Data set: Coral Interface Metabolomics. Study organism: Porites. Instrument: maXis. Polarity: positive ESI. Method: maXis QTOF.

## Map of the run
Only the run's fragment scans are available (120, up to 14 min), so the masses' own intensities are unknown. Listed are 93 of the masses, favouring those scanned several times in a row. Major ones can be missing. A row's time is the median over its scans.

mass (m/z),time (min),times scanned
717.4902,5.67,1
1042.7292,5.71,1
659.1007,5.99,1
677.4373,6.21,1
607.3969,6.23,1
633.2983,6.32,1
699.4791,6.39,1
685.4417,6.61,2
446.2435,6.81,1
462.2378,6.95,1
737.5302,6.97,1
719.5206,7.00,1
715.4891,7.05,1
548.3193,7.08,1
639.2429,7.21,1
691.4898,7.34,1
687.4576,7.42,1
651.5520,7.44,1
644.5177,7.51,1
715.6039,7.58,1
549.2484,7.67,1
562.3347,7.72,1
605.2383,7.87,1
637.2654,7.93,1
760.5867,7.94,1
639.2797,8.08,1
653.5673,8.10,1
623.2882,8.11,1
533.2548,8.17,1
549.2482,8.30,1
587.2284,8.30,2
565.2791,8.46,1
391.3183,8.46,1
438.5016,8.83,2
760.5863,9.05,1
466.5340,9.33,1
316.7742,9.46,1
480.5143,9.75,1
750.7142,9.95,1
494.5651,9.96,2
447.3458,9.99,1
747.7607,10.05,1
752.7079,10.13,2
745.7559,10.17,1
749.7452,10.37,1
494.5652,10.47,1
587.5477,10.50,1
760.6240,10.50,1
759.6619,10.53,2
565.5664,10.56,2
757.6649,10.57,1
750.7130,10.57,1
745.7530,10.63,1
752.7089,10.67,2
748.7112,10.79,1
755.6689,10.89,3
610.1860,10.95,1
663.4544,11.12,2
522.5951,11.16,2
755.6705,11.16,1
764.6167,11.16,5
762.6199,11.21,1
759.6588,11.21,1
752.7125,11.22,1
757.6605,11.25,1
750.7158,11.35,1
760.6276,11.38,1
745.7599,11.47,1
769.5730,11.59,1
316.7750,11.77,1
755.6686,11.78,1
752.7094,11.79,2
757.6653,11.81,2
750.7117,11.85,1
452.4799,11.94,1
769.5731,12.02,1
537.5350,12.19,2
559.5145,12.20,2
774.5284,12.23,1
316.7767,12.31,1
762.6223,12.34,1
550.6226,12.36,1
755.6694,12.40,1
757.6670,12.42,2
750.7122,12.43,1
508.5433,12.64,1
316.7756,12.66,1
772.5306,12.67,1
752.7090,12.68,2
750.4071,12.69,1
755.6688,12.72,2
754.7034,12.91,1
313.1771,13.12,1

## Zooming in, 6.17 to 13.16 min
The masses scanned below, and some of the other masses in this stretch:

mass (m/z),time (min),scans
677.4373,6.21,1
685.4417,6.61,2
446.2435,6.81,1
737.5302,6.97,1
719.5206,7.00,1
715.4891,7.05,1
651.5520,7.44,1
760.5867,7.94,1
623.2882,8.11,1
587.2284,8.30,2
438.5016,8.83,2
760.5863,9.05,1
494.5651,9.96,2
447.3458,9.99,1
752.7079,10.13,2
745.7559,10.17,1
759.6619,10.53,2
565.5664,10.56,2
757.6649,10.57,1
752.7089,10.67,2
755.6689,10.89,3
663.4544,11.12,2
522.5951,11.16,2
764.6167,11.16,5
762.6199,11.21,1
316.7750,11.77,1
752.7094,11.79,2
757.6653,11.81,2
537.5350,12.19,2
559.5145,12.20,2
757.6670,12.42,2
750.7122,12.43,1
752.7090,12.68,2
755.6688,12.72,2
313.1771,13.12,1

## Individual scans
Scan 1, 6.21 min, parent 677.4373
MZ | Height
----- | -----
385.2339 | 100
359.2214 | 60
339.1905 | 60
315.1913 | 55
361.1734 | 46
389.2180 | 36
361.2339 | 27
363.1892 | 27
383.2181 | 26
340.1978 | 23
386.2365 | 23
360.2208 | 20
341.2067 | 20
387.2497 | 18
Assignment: Candidate ion formulas, none certain: C37H61N2O9+, score 0.09. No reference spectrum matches.

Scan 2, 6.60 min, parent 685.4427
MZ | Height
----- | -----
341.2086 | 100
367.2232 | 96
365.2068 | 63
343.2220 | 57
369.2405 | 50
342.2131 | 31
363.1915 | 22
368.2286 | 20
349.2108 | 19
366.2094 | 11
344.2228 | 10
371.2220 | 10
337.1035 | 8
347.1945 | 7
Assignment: Possibly a dimer of the ion at 343.2220. Candidate ion formulas, none certain: C39H61N2O8+, score 0.09. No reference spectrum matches.

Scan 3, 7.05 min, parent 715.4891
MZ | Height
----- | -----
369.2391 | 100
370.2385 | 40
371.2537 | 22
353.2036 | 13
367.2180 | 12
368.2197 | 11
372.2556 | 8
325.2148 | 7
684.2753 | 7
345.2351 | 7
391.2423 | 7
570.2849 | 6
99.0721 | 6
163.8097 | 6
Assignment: Candidate ion formulas, none certain: C41H67N2O8+, score 0.09. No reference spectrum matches.

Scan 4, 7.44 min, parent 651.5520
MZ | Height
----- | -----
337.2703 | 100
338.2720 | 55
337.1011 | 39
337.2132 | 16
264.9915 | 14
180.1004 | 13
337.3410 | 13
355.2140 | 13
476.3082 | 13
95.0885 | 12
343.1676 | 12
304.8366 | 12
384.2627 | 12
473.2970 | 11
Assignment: Tentative composition C38H76NaO6+.

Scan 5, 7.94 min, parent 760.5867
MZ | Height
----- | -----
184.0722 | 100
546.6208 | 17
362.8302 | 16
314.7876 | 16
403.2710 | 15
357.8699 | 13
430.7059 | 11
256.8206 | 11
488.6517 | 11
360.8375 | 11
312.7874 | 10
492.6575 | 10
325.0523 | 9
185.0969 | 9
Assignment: PC 34:1, C42H82NO8P, [M+H]+; phosphatidylcholine by its class-specific fragments.
Assigned peaks: 185.0969: C13H13O+

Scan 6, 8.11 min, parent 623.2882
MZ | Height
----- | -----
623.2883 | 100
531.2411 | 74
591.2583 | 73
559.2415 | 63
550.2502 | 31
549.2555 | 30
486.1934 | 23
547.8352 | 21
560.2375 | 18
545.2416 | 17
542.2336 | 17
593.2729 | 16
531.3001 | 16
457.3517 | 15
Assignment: Tentative composition C36H39N4O6+. This scan alone may not settle the call.

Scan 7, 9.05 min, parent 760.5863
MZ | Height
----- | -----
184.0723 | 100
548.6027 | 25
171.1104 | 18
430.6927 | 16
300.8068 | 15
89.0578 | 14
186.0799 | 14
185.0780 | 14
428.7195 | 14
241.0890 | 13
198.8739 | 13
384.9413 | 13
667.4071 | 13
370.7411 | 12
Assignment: phosphatidylcholine; PC 34:1; C42H82NO8P; [M+H]+.

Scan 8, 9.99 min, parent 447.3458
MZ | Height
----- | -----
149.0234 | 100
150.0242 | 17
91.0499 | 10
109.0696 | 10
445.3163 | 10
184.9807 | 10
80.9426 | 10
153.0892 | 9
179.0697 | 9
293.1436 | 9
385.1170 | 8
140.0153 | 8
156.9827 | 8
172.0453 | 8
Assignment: Tentative composition C28H47O4+. Estimated probability 0.87.
Assigned peaks: 149.0234: C8H5O3+ | 179.0697: C10H11O3+
Ranked candidates for C28H46O4 [M+H]+: Didecyl phthalate, CCCCCCCCCCOC(=O)c1ccccc1C(=O)OCCCCCCCCCC: 0.07 | bis(2-propylheptyl) benzene-1,2-dicarboxylate, CCCCCC(CCC)COC(=O)c1ccccc1C(=O)OCC(CCC)CCCCC: 0.05 | not listed: 0.88

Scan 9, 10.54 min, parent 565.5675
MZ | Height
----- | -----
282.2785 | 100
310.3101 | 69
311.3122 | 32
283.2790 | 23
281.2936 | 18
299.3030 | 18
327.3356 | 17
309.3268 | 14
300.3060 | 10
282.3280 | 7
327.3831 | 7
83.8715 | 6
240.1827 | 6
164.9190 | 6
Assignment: Likely N-[2-(hexadecanoylamino)ethyl]octadecanamide, CCCCCCCCCCCCCCCCCC(=O)NCCNC(=O)CCCCCCCCCCCCCCC or a close isomer (C36H72N2O2, [M+H]+). This scan alone may not settle the call. Estimated probability 0.73.
Assigned peaks: 282.2785: C18H36NO+ | 309.3268: C20H41N2+ | 310.3101: C20H40NO+ | 327.3356: C20H43N2O+

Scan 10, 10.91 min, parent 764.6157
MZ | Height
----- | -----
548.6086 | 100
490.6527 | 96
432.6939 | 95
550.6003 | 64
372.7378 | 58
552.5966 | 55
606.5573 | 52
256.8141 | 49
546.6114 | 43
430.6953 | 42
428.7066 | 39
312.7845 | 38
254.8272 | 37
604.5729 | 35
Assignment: Tentative composition C42H87NO8P+. Some main peaks are unassigned, so the spectrum may be mixed.

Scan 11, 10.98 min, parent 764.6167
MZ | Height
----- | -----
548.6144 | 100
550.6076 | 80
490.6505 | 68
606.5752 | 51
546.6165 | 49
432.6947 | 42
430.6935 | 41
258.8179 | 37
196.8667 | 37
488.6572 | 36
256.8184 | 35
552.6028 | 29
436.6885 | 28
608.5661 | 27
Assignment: Tentative composition C42H87NO8P+. Some main peaks are unassigned, so the spectrum may be mixed.

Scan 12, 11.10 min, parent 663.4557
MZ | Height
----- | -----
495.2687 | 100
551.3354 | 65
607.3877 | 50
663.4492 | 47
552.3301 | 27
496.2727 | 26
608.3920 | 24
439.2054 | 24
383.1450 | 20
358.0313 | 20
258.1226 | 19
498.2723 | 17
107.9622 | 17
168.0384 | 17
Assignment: Tentative composition C42H64O4P+. Some main peaks are unassigned, so the spectrum may be mixed.

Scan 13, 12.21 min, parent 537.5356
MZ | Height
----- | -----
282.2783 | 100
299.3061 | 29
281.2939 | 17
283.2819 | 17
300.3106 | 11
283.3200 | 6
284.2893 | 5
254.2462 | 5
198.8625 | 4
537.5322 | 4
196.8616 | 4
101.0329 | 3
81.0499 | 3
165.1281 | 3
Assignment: Likely formula C34H68N2O2 ([M+H]+, ion C34H69N2O2+). This scan alone may not settle the call. Estimated probability 0.78.
Assigned peaks: 281.2939: C18H37N2+ | 282.2783: C18H36NO+ | 299.3061: C18H39N2O+ | 537.5322: C34H69N2O2+ (precursor)
Ranked candidates for C34H68N2O2 [M+H]+: N-[2-(hexadecanoylamino)ethyl]hexadecanamide, CCCCCCCCCCCCCCCC(=O)NCCNC(=O)CCCCCCCCCCCCCCC: 0.28 | 2-hexyl-N-[2-(2-hexyldecanoylamino)ethyl]decanamide, CCCCCCCCC(CCCCCC)C(=O)NCCNC(=O)C(CCCCCC)CCCCCCCC: 0.04 | not listed: 0.68

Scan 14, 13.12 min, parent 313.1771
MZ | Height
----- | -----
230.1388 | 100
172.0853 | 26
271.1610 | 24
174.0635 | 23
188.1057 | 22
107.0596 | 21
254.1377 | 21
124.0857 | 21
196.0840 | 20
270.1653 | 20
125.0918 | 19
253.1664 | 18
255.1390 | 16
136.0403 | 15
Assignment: Formula: undetermined. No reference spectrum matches.

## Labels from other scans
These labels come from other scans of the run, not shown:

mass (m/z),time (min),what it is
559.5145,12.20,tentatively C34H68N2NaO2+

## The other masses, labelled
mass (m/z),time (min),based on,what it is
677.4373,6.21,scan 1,unlabelled
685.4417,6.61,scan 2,unlabelled
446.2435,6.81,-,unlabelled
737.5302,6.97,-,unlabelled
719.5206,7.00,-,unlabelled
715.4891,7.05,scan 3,unlabelled
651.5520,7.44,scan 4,tentatively C38H76NaO6+
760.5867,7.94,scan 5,"PC 34:1, C42H82NO8P [M+H]+"
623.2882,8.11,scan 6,tentatively C36H39N4O6+
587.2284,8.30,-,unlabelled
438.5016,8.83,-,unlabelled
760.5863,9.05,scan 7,"PC 34:1, C42H82NO8P [M+H]+"
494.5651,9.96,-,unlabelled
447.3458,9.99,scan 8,tentatively C28H47O4+
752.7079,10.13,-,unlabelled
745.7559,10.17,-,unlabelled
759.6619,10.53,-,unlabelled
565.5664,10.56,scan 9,"likely N-[2-(hexadecanoylamino)ethyl]octadecanamide or an isomer, C36H72N2O2 [M+H]+, usually a lab contaminant"
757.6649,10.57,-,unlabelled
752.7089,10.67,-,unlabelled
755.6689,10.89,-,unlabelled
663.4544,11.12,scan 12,tentatively C42H64O4P+ (the spectrum may be mixed)
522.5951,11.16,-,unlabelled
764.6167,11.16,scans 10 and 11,tentatively C42H87NO8P+ (the spectrum may be mixed)
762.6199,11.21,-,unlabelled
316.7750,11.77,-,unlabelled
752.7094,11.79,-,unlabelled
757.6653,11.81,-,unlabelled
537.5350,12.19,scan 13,probably C34H68N2O2 [M+H]+
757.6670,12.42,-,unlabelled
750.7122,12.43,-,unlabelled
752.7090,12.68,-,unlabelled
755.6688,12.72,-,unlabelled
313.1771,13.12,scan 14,unlabelled